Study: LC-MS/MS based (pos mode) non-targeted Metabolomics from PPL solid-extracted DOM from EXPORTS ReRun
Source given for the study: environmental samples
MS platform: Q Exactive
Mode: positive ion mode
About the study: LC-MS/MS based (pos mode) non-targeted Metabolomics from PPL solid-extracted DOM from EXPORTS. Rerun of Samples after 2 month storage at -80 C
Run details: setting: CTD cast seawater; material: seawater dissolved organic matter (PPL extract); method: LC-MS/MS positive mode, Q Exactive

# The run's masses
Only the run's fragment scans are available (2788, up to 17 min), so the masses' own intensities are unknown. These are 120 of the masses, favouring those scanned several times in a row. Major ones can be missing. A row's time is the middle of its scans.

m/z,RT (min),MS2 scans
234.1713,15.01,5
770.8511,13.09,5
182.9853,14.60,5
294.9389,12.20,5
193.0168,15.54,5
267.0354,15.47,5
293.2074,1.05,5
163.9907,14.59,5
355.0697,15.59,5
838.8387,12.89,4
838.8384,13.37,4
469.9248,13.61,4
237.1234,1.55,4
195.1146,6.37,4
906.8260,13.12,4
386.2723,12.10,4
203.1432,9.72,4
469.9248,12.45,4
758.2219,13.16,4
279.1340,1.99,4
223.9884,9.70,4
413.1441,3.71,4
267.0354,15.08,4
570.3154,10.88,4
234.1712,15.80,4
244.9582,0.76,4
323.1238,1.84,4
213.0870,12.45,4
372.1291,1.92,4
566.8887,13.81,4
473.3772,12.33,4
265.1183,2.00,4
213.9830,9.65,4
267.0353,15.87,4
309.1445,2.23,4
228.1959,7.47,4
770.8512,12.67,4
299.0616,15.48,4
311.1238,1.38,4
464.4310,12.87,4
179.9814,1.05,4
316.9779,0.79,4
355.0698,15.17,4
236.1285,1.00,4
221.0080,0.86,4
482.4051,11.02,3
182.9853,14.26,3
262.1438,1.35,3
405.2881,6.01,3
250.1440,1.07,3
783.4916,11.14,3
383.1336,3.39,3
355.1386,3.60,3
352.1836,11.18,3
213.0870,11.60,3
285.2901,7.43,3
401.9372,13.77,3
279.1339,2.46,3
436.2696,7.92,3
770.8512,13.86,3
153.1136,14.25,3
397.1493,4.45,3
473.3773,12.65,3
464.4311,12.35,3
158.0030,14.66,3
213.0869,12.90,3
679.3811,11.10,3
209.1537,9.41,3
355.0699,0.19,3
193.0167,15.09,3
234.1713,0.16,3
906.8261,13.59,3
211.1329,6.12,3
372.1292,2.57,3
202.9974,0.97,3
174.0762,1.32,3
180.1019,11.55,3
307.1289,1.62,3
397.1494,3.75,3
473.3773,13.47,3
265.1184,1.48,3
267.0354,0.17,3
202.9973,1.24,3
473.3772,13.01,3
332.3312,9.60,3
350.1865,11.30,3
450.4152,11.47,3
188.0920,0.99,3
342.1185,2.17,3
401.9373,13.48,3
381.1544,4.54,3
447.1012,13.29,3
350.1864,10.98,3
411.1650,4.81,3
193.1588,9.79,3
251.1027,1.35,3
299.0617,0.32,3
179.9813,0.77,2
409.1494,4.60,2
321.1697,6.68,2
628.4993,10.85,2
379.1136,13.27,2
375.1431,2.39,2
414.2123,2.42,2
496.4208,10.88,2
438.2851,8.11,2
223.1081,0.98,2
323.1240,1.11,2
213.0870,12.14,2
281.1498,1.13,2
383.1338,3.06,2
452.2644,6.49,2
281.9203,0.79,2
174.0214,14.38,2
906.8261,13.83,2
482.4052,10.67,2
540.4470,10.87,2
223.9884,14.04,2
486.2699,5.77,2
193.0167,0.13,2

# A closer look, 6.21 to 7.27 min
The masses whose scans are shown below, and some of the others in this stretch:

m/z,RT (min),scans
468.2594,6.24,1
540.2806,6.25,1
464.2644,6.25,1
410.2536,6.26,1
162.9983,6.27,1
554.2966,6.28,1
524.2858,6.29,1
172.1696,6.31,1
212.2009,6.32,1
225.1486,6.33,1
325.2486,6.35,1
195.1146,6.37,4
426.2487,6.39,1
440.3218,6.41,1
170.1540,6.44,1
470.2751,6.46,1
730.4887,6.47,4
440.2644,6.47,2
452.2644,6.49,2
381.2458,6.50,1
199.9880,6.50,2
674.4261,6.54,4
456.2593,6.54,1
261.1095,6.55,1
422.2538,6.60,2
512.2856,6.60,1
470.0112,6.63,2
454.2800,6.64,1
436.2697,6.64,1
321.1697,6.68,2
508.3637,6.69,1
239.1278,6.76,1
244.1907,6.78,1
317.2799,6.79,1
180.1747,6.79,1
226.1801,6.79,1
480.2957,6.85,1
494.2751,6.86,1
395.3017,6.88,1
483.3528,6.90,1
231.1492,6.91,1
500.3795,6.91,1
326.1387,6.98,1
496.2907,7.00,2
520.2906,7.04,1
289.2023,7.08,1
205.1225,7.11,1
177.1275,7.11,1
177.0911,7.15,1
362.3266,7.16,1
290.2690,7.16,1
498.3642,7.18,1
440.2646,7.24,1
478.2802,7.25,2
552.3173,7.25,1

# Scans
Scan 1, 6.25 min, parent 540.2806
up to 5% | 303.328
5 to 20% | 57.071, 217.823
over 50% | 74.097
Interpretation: By mass alone: 74.097 C4H12N+, 57.071 C4H9+. Formula candidates: C27H42NO10+ 0.44.

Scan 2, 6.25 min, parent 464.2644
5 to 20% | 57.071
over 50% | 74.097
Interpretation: By mass alone: 74.097 C4H12N+. Formula candidates: C25H38NO7+ 0.39.

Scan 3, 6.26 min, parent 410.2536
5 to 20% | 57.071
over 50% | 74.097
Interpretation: Tentative composition C22H36NO6+. (p = 0.68).
Chance of each structure for C22H35NO6 [M+H]+:
  CCCCNC(=O)C1OC2OC3(CCCCC3)OC2C2OC3(CCCCC3)OC12, p=0.25
  other, p=0.75
Peaks:
  57.071: C4H9+
  74.097: C4H12N+

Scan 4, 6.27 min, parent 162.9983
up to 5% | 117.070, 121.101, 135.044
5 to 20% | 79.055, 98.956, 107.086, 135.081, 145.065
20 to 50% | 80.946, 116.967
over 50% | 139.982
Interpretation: Likely inorganic or metal-containing ion. A better scan would help confirm this. (p = 0.78)

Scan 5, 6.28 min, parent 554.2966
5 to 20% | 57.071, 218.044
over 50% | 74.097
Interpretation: Tentative composition C28H44NO10+. A better scan would help confirm this. (p = 0.72).
Peaks:
  57.071: C4H9+
  74.097: C4H12N+

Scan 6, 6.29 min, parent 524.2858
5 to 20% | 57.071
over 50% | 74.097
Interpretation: By mass alone: 74.097 C4H12N+. Formula candidates: C27H42NO9+ 0.50.

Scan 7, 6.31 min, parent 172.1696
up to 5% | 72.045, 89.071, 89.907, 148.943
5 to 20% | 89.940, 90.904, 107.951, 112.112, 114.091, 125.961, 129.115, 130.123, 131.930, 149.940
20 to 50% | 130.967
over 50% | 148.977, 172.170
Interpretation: Tentative composition C10H22NO+. Some main peaks are unassigned, so the spectrum may be mixed.

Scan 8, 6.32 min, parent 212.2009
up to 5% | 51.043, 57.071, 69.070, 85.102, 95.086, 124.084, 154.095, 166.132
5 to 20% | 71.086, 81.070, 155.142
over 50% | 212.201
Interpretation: Composition C13H26NO+; not identified further. (p = 1.00).
Peaks:
  57.071: C4H9+
  69.070: C5H9+
  71.086: C5H11+
  81.070: C6H9+
  85.102: C6H13+
  95.086: C7H11+
  155.142: C10H19O+ (C3H7N lost)
  212.201: precursor

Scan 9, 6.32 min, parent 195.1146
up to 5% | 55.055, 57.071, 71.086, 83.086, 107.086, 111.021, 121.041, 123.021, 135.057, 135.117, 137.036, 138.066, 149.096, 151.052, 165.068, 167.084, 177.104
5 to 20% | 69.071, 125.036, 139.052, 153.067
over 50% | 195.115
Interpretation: Tentatively Octylphosphonic acid, CCCCCCCCP(=O)(O)O or a related isomer (C8H19O3P, [M+H]+). (p = 0.62). Class: Organic phosphonic acids and derivatives.
Chance of each structure for C8H19O3P [M+H]+:
  Octylphosphonic acid, CCCCCCCCP(=O)(O)O, p=0.42
  other, p=0.58
Peaks:
  55.055: C4H7+
  57.071: C4H9+
  69.071: C5H9+
  71.086: C5H11+
  83.086: C6H11+
  107.086: C8H11+
  111.021: C2H8O3P+ (C6H12 lost)
  123.021: C3H8O3P+ (C5H12 lost)
  125.036: C3H10O3P+ (C5H10 lost)
  137.036: C4H10O3P+ (C4H10 lost)
  139.052: C4H12O3P+ (C4H8 lost)
  151.052: C5H12O3P+ (C3H8 lost)
  153.067: C5H14O3P+ (C3H6 lost)
  165.068: C6H14O3P+ (C2H6 lost)
  167.084: C6H16O3P+ (C2H4 lost)
  195.115: precursor

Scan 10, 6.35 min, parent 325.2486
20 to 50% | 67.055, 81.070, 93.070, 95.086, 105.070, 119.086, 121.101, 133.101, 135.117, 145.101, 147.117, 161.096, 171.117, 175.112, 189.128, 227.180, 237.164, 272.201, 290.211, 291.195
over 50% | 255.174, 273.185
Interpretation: Composition C18H33N2O3+; not identified further. A better scan would help confirm this. (p = 0.94).
Peaks:
  67.055: C5H7+
  81.070: C6H9+
  93.070: C7H9+
  95.086: C7H11+
  105.070: C8H9+
  119.086: C9H11+
  121.101: C9H13+
  133.101: C10H13+
  135.117: C10H15+
  145.101: C11H13+
  147.117: C11H15+
  161.096: C11H13O+
  171.117: C13H15+
  175.112: C12H15O+
  227.180: C17H23+
  272.201: C18H26NO+ (2 H2O + NH3 lost)
  290.211: C18H28NO2+ (H2O + NH3 lost)

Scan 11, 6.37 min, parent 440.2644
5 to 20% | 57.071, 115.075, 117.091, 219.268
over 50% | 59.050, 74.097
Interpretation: Tentative composition C23H38NO7+. This ion alone may not settle the call. (p = 0.84).
Peaks:
  57.071: C4H9+
  59.050: C3H7O+
  74.097: C4H12N+
  115.075: C6H11O2+
  117.091: C6H13O2+

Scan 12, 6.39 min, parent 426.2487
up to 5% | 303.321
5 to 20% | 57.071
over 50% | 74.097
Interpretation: Tentative composition C22H36NO7+. A better scan would help confirm this. (p = 0.87).
Peaks:
  57.071: C4H9+
  74.097: C4H12N+

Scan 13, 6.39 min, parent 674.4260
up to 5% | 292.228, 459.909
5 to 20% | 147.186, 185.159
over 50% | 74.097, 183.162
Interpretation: By mass alone: 74.097 C4H12N+. Formula candidates: C38H60NO9+ 0.36.

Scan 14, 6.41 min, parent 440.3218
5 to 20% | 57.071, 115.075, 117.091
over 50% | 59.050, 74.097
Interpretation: Tentative composition C21H46NO8+. (p = 0.61).
Peaks:
  57.071: C4H9+
  59.050: C3H7O+
  115.075: C6H11O2+
  117.091: C6H13O2+

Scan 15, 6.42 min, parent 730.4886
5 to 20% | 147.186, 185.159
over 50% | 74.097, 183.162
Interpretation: By mass alone: 74.097 C4H12N+. Formula candidates: C42H68NO9+ 0.62. If right, neutral C42H67NO9, [M+H]+.

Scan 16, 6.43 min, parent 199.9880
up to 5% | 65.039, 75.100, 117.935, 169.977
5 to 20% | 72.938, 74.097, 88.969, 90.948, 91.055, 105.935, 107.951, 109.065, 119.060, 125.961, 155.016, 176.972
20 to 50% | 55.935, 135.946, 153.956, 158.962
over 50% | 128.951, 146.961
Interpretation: Likely inorganic or metal-containing ion. (p = 0.80)

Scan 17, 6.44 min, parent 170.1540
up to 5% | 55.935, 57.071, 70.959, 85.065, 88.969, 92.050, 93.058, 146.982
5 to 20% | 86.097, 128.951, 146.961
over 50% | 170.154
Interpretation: Likely formula C10H19NO ([M+H]+, ion C10H20NO+).

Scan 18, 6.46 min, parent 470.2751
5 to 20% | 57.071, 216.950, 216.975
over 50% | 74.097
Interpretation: Tentative composition C24H40NO8+. (p = 0.64).
Peaks:
  57.071: C4H9+
  74.097: C4H12N+

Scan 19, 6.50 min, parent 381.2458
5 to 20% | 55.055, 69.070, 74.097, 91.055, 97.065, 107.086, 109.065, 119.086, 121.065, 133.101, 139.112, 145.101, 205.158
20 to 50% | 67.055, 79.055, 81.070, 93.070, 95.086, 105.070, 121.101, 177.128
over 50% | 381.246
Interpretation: By mass alone: 139.112 C9H15O+, 133.101 C10H13+, 121.101 C9H13+, 121.065 C8H9O+, 119.086 C9H11+, 109.065 C7H9O+, 107.086 C8H11+, 105.070 C8H9+, 97.065 C6H9O+, 95.086 C7H11+, 93.070 C7H9+, 91.055 C7H7+, 81.070 C6H9+, 79.055 C6H7+, 74.097 C4H12N+, 69.070 C5H9+, 67.055 C5H7+.

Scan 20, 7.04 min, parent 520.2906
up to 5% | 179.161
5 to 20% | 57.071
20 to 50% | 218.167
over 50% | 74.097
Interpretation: Ion C27H37F3N5O2+; neutral C27H36F3N5O2, RDBE 11; structure open.
Peaks:
  57.071: C4H9+
  74.097: C4H12N+
  179.161: C10H21F2+
  218.167: C10H21FN3O+

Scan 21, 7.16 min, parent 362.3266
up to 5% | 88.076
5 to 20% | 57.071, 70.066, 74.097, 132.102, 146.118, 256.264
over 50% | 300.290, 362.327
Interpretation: Composition C20H44NO4+; not identified further. (p = 0.93). Class: Organonitrogen compounds.
Peaks:
  57.071: C4H9+
  70.066: C4H8N+
  74.097: C4H12N+
  88.076: C4H10NO+
  132.102: C6H14NO2+
  146.118: C7H16NO2+
  256.264: C16H34NO+
  300.290: C18H38NO2+ (C2H6O2 lost)
  362.327: precursor

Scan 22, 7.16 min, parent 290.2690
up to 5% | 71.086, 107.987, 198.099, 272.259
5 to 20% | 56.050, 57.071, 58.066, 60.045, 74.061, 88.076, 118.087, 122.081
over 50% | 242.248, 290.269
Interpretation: Composition C16H36NO3+; not identified further. (p = 0.99). Class: Organonitrogen compounds.
Peaks:
  56.050: C3H6N+
  57.071: C4H9+
  58.066: C3H8N+
  60.045: C2H6NO+
  71.086: C5H11+
  74.061: C3H8NO+
  88.076: C4H10NO+
  118.087: C5H12NO2+
  122.081: C4H12NO3+
  242.248: C15H32NO+ (CH4O2 lost)
  272.259: C16H34NO2+ (H2O lost)
  290.269: precursor

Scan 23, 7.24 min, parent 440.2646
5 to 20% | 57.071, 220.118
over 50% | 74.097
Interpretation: Tentative composition C23H38NO7+. (p = 0.52).
Chance of each structure for C23H37NO7 [M+H]+:
  CC(C)CNC(=O)CCC(=O)OC1OC2OC3(C)CCC4C(C)CCC(C1C)C24OO3, p=0.37
  other, p=0.63
Peaks:
  57.071: C4H9+
  74.097: C4H12N+
  220.118: C9H18NO5+

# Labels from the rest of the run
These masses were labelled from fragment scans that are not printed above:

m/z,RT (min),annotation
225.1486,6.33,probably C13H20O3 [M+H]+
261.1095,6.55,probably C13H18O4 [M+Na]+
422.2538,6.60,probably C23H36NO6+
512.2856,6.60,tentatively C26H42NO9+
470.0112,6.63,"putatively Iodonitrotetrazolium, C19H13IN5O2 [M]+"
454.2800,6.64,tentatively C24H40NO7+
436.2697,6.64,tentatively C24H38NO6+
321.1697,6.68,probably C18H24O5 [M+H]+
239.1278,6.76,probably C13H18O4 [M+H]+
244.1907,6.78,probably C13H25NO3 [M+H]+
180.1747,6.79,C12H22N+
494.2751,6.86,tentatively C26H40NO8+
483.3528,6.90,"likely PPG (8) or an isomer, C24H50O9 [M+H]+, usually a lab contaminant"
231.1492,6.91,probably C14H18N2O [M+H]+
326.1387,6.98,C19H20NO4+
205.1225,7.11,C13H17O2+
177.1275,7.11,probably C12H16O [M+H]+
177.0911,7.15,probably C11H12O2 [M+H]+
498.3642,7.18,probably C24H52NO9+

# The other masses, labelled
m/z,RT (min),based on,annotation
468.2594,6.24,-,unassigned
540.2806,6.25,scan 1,unassigned
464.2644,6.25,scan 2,unassigned
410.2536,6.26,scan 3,tentatively C22H36NO6+
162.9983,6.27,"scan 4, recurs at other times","probably an inorganic or metal-containing ion (perhaps background, or a peak's tail)"
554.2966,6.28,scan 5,tentatively C28H44NO10+
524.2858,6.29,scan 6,unassigned
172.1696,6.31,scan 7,tentatively C10H22NO+ (the spectrum may be mixed)
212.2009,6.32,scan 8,C13H26NO+
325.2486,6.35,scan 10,probably C18H33N2O3+
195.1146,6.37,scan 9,"tentatively Octylphosphonic acid or an isomer, C8H19O3P [M+H]+, usually a lab contaminant"
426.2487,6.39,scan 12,tentatively C22H36NO7+
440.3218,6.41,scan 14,tentatively C21H46NO8+
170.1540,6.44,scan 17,probably C10H19NO [M+H]+
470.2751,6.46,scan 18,tentatively C24H40NO8+
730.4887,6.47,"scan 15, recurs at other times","unassigned (perhaps background, or a peak's tail)"
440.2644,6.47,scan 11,tentatively C23H38NO7+
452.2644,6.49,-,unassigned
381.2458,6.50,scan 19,unassigned
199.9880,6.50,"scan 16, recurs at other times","probably an inorganic or metal-containing ion (perhaps background, or a peak's tail)"
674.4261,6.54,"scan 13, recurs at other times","unassigned (perhaps background, or a peak's tail)"
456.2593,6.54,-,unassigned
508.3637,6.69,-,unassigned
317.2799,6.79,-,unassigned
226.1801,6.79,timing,probably [M+H-H2O]+ of the molecule that gives 244.1907 (C13H25NO3)
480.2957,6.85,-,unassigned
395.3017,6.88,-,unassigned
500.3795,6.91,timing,"probably [M+NH4]+ of the molecule that gives 483.3528 (likely PPG (8) or an isomer), usually a lab contaminant"
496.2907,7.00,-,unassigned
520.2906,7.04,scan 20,C27H37F3N5O2+
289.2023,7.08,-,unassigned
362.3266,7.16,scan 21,C20H44NO4+
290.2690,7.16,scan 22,C16H36NO3+
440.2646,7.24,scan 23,tentatively C23H38NO7+
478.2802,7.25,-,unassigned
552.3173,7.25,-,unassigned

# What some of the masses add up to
- At 6.78 min, 2 masses probably come from one molecule, C13H25NO3: 244.1907 [M+H]+ and 226.1801 [M+H-H2O]+.
- At 6.90 min, 2 masses probably come from one molecule, likely PPG (8) or an isomer (C24H50O9), usually a lab contaminant: 483.3528 [M+H]+ and 500.3795 [M+NH4]+.